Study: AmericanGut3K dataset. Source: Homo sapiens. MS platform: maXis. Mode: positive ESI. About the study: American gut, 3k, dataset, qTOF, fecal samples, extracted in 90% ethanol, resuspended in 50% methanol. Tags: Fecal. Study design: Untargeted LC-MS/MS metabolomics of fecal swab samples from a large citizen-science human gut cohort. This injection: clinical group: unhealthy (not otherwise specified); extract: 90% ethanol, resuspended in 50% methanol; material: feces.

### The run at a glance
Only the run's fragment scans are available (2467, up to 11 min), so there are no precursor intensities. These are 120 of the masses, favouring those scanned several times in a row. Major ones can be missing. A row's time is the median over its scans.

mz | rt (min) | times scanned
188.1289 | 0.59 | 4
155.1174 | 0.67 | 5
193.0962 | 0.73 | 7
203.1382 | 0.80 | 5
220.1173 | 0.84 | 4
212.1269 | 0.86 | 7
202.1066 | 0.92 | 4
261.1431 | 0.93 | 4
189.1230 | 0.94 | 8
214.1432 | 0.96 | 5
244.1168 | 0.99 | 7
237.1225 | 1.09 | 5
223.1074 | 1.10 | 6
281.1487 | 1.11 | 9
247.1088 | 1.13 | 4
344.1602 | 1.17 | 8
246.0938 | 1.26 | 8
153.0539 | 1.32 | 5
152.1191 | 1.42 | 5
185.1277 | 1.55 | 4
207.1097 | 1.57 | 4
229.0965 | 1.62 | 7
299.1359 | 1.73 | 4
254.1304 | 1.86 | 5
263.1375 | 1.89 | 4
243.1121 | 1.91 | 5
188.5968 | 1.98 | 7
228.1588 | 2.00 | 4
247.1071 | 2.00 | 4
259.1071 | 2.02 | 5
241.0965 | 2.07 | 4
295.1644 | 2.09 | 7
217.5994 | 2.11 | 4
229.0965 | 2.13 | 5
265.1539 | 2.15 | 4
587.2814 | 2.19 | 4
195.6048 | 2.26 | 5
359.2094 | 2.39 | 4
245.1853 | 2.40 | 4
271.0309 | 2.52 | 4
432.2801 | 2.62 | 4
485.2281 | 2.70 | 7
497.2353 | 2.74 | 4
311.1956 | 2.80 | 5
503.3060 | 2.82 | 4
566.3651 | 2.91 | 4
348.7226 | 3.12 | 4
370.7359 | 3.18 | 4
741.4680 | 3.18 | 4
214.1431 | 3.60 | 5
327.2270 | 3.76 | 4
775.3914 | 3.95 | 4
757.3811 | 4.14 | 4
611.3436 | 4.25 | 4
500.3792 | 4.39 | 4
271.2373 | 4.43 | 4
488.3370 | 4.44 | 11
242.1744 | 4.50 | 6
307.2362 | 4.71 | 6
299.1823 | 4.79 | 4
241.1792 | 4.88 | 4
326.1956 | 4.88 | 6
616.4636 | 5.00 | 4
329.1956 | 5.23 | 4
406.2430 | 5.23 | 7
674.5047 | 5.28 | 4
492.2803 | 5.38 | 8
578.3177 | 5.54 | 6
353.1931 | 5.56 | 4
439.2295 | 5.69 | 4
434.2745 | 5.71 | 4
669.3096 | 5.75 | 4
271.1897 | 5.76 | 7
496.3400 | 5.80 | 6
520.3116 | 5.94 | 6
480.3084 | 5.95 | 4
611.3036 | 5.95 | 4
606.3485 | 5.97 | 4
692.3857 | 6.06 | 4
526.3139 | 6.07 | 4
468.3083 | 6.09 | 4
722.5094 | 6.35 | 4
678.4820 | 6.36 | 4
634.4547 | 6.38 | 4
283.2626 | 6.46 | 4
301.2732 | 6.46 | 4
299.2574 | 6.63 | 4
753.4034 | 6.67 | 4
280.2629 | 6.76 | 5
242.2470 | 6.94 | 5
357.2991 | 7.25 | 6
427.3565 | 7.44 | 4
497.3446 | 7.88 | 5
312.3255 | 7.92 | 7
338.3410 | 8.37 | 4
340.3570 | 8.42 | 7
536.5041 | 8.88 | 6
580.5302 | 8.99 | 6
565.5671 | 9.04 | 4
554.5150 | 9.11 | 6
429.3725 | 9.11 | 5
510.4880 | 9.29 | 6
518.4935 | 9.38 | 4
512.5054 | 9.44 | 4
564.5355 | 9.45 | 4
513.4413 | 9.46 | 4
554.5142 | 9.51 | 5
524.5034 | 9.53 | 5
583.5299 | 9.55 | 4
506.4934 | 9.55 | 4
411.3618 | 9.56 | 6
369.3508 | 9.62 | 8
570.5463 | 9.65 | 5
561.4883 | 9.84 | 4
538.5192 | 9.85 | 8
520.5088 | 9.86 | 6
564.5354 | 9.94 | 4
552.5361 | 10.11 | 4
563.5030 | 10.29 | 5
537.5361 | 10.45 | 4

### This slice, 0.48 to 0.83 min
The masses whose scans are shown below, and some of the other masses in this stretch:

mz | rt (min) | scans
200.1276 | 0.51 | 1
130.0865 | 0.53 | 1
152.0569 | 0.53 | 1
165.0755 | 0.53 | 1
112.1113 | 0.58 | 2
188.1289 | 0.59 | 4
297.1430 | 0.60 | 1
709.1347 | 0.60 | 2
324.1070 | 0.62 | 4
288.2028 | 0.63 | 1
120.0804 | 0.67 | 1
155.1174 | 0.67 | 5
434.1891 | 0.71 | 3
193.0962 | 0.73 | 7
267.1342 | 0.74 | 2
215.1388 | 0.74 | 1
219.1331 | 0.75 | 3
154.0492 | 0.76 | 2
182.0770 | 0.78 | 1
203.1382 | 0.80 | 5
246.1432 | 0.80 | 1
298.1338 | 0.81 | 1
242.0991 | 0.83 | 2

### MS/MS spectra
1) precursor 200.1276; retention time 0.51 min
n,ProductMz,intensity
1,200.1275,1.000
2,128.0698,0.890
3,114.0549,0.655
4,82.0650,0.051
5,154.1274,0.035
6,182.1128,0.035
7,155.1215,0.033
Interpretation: C10H18NO3+; most likely C10H17NO3 as [M+H]+. No structure assigned. Estimated probability 0.81.
Fragment ions:
  82.0650 C5H8N+
  114.0549 C5H8NO2+
  128.0698 C6H10NO2+
  200.1275 precursor

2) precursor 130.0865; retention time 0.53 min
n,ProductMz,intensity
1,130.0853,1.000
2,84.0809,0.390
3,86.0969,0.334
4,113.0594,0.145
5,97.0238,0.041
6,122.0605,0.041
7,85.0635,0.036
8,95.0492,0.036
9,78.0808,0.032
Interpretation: The ion is C6H12NO2+. Estimated probability 1.00.
Fragment ions:
  84.0809 C5H10N+
  86.0969 C5H12N+
  95.0492 C6H7O+
  113.0594 C6H9O2+
  130.0853 precursor

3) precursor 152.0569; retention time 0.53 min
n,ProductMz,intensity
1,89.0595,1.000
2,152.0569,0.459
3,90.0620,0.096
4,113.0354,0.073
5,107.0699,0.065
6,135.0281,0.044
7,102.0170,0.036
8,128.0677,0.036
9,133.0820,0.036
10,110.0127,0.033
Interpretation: The ion is C5H6N5O+. A better scan would help confirm this. Some main peaks are unassigned, so the spectrum may be mixed.

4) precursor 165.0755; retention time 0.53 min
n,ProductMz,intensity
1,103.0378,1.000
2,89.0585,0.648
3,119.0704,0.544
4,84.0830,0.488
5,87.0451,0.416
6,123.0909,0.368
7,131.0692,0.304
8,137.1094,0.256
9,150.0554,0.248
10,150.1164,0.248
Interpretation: C6H13O5+; most likely C6H12O5 as [M+H]+. No structure assigned.

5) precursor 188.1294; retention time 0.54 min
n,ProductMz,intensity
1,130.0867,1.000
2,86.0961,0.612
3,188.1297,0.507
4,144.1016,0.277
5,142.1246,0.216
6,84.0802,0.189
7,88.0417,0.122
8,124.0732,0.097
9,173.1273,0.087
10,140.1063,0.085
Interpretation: Mass differences fit CH2O2 to 142.1246. Small ions: 144.1016 C7H14NO2+, 130.0867 C6H12NO2+, 86.0961 C5H12N+, 84.0802 C5H10N+.

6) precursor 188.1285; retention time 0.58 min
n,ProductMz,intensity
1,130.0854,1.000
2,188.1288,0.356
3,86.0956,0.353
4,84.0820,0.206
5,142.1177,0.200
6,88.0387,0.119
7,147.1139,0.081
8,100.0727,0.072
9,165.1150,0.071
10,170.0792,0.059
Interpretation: C9H18NO3+; most likely C9H17NO3 as [M+H]+. No structure assigned. Estimated probability 0.96. Likely class: Carboxylic acids and derivatives.
Fragment ions:
  86.0956 C5H12N+
  88.0387 C3H6NO2+
  130.0854 C6H12NO2+
  188.1288 precursor
Chance of each structure for C9H17NO3 [M+H]+:
  2-(butylamino)-4-oxopentanoic acid, CCCCNC(CC(C)=O)C(=O)O (0.12)
  other (0.88)

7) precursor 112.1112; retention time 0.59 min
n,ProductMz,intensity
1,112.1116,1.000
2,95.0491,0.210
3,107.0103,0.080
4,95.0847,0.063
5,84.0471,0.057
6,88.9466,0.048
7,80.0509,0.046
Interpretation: Mass differences fit NH3 to 95.0847. Small ions: 95.0847 C7H11+.

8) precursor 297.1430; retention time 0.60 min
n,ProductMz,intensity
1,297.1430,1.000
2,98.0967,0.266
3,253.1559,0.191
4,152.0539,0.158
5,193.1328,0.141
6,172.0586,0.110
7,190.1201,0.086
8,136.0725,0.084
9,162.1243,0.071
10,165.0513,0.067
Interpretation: Ion formula probably C14H21N2O5+. The call may need more than this one scan.

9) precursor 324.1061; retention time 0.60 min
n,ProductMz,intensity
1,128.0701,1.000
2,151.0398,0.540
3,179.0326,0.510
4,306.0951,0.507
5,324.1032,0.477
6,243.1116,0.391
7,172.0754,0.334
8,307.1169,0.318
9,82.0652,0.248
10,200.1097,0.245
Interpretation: Mass differences fit H2O to 306.0951. Small ions: 82.0652 C5H8N+.

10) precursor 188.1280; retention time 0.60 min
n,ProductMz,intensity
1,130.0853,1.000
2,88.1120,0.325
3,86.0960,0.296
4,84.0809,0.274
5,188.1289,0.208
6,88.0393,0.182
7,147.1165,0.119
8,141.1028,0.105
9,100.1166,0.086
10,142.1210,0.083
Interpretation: C9H18NO3+; most likely C9H17NO3 as [M+H]+. No structure assigned. Estimated probability 0.81.
Fragment ions:
  84.0809 C5H10N+
  86.0960 C5H12N+
  88.0393 C3H6NO2+
  88.1120 C5H14N+
  130.0853 C6H12NO2+
  188.1289 precursor

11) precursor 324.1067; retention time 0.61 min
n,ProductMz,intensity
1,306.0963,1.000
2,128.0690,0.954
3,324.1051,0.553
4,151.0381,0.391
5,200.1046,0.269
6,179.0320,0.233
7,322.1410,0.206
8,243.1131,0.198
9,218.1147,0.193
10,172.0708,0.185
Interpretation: Mass differences fit H2O to 306.0963. Small ions: 172.0708 C6H10N3O3+. Formula candidates: C14H15N5NaO3+, score 0.09.

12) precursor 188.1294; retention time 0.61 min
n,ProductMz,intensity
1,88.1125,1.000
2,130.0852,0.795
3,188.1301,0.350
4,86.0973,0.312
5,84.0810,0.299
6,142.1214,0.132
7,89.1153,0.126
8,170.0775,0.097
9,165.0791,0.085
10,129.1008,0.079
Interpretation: Small ions: 88.1125 C5H14N+, 84.0810 C5H10N+.

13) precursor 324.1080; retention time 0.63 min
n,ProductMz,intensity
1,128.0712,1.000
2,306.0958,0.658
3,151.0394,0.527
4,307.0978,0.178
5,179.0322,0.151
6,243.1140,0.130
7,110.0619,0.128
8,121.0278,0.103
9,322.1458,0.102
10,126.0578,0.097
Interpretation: Mass differences fit H2O to 306.0958, C8H13NO5 to 121.0278.

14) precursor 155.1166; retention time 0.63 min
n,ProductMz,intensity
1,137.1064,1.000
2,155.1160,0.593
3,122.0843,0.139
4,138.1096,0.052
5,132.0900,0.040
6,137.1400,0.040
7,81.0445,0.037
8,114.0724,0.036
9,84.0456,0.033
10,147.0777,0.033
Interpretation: Mass differences fit H2O to 137.1064. Small ions: 137.1064 C8H13N2+.

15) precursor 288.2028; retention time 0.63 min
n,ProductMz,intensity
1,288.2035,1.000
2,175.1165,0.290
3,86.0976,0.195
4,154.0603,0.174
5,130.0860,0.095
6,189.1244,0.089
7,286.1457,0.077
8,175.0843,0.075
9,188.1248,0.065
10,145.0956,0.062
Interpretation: Unknown.

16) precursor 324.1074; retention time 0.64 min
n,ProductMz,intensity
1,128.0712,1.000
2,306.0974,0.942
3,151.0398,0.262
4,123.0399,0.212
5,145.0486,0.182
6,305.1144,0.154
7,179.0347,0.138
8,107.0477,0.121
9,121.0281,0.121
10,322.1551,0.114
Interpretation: Mass differences fit H2O to 306.0974, C8H13NO5 to 121.0281.

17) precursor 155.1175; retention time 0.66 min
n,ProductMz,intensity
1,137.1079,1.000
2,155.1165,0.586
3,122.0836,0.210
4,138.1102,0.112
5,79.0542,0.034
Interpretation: Ion formula probably C8H15N2O+. This ion alone may not settle the call. Estimated probability 0.81.
Fragment ions:
  122.0836 C7H10N2+•
  137.1079 C8H13N2+
  155.1165 precursor

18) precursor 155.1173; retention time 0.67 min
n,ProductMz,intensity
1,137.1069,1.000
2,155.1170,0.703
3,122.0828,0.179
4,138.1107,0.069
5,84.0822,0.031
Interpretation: The ion is C8H15N2O+. Estimated probability 1.00.
Fragment ions:
  122.0828 C7H10N2+•
  137.1069 C8H13N2+
  155.1170 precursor
Chance of each structure for C8H14N2O [M+H]+:
  (2-tert-butyl-1H-imidazol-5-yl)methanol, CC(C)(C)c1ncc(CO)[nH]1 (0.10)
  (5-methyl-2-propan-2-yl-1H-imidazol-4-yl)methanol, Cc1[nH]c(C(C)C)nc1CO (0.05)
  (2-butyl-1H-imidazol-5-yl)methanol, CCCCc1ncc(CO)[nH]1 (0.04)
  other (0.81)

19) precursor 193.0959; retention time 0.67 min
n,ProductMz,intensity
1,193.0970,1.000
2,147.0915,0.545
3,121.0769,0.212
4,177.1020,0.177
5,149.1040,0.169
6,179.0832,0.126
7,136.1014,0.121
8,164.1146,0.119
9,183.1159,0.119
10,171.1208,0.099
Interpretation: Ion formula probably C10H13N2O2+. A better scan would help confirm this.

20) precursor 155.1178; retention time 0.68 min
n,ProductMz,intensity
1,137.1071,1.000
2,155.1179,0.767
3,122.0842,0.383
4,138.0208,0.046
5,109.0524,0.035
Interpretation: The ion is C8H15N2O+. Estimated probability 1.00.
Fragment ions:
  122.0842 C7H10N2+•
  137.1071 C8H13N2+
  155.1179 precursor
Chance of each structure for C8H14N2O [M+H]+:
  (2-tert-butyl-1H-imidazol-5-yl)methanol, CC(C)(C)c1ncc(CO)[nH]1 (0.10)
  (5-methyl-2-propan-2-yl-1H-imidazol-4-yl)methanol, Cc1[nH]c(C(C)C)nc1CO (0.05)
  (2-butyl-1H-imidazol-5-yl)methanol, CCCCc1ncc(CO)[nH]1 (0.04)
  other (0.81)

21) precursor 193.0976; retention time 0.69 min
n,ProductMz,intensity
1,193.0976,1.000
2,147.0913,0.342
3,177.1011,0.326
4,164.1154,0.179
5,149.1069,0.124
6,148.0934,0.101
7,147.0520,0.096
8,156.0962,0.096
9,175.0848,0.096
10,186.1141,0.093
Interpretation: The ion is C10H13N2O2+. A better scan would help confirm this.

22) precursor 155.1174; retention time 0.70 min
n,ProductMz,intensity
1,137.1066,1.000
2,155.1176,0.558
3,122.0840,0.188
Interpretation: The ion is C8H15N2O+. Estimated probability 1.00.
Fragment ions:
  122.0840 C7H10N2+•
  137.1066 C8H13N2+
  155.1176 precursor
Chance of each structure for C8H14N2O [M+H]+:
  (2-tert-butyl-1H-imidazol-5-yl)methanol, CC(C)(C)c1ncc(CO)[nH]1 (0.10)
  (5-methyl-2-propan-2-yl-1H-imidazol-4-yl)methanol, Cc1[nH]c(C(C)C)nc1CO (0.05)
  (2-butyl-1H-imidazol-5-yl)methanol, CCCCc1ncc(CO)[nH]1 (0.04)
  other (0.81)

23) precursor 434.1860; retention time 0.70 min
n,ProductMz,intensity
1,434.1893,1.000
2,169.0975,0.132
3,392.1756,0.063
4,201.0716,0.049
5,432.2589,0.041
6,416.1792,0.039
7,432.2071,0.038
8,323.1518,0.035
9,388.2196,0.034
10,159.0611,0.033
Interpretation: Mass differences fit C2H2O to 392.1756.

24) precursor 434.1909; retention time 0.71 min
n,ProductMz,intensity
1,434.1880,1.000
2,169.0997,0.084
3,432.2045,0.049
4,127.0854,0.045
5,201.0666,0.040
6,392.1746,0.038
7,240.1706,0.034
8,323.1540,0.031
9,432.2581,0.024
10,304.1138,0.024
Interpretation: Ion formula probably C25H28N3O2S+. A better scan would help confirm this.

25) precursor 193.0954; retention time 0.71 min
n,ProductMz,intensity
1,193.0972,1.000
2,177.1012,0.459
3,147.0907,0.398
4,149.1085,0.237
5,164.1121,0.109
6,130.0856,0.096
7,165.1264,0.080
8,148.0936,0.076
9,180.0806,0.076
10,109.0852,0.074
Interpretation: Mass differences fit CH2O2 to 147.0907. Small ions: 147.0907 C9H11N2+.

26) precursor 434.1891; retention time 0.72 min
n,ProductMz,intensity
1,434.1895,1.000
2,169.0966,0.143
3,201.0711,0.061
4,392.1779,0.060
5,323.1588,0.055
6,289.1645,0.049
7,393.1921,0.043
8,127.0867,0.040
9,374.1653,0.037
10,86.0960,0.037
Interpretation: Ion formula probably C25H28N3O2S+. A better scan would help confirm this.

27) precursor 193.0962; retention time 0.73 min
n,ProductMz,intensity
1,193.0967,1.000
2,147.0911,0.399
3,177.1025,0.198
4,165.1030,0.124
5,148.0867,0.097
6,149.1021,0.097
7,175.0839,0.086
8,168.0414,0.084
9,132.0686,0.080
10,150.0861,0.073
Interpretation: Ion formula probably C10H13N2O2+.

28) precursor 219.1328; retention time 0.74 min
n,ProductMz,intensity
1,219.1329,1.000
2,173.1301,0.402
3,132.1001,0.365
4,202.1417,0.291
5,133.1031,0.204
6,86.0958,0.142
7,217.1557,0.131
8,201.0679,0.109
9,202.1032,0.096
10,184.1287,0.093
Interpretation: Ion formula probably C9H19N2O4+. A better scan would help confirm this.

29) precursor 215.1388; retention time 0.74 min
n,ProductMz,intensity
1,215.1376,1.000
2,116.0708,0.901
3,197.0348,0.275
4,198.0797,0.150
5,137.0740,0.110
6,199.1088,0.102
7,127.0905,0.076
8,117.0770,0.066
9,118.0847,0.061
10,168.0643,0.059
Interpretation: C10H19N2O3+; most likely C10H18N2O3 as [M+H]+. No structure assigned. Estimated probability 0.82. Likely class: Carboxylic acids and derivatives.
Fragment ions:
  116.0708 C5H10NO2+
  215.1376 precursor

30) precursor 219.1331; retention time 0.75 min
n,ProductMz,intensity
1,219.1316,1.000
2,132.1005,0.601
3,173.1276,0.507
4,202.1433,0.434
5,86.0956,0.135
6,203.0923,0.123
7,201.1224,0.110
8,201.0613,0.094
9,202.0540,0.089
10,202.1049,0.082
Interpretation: Mass differences fit H2O to 201.1224, CH2O2 to 173.1276. Small ions: 86.0956 C5H12N+.

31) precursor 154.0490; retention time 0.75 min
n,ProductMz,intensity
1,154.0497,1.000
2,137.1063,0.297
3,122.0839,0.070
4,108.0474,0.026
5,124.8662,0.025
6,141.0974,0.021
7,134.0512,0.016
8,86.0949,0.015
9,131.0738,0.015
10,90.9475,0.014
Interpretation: Ion formula probably C7H8NO3+. A better scan would help confirm this.

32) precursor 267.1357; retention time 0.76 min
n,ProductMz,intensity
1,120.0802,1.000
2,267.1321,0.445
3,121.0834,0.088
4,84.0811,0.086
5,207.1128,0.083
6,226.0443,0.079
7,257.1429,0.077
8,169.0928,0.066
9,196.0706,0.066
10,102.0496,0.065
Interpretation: Small ions: 120.0802 C8H10N+, 84.0811 C5H10N+.

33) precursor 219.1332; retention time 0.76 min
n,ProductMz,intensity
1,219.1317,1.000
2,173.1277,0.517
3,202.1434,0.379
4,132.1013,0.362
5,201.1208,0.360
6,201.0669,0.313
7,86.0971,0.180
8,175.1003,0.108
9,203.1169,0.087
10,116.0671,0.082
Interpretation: Mass differences fit CH2O2 to 173.1277.

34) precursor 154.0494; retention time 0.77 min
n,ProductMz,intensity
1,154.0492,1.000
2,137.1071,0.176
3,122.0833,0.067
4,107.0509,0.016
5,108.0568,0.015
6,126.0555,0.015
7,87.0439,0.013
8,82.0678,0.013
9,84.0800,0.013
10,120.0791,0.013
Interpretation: Ion formula probably C7H8NO3+.

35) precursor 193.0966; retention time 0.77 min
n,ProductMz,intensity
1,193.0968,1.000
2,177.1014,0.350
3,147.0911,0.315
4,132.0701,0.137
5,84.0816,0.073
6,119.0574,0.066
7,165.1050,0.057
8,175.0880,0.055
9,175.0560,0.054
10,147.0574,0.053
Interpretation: C10H13N2O2+; most likely C10H12N2O2 as [M+H]+. No structure assigned.

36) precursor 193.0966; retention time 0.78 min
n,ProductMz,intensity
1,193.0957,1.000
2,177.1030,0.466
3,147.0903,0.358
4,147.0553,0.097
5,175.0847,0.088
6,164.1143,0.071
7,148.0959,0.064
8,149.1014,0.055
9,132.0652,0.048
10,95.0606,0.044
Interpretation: Ion formula probably C10H13N2O2+.

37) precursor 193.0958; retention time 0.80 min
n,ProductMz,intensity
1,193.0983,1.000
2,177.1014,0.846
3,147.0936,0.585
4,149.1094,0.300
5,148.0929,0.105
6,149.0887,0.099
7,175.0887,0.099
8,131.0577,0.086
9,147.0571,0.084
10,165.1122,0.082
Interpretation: Unassigned.

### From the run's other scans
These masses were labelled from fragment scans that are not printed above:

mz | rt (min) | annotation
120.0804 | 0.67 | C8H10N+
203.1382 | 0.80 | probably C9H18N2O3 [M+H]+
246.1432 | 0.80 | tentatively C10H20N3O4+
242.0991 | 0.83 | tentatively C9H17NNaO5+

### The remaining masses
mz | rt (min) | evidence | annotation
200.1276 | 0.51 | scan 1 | probably C10H17NO3 [M+H]+
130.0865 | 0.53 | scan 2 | C6H12NO2+
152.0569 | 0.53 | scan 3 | probably C5H6N5O+ (the spectrum may be mixed)
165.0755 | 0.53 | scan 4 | probably C6H12O5 [M+H]+
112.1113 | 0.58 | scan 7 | unknown
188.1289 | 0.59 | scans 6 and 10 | probably C9H17NO3 [M+H]+
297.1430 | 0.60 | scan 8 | tentatively C14H21N2O5+
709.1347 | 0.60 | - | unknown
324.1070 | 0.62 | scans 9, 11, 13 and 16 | unknown
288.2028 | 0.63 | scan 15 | unknown
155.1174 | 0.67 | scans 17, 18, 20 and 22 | tentatively C8H15N2O+
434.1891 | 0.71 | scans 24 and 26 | tentatively C25H28N3O2S+
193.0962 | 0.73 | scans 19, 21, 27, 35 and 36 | probably C10H12N2O2 [M+H]+
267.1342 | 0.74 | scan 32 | unknown
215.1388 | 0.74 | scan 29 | probably C10H18N2O3 [M+H]+
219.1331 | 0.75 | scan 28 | tentatively C9H19N2O4+
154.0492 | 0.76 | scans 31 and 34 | tentatively C7H8NO3+
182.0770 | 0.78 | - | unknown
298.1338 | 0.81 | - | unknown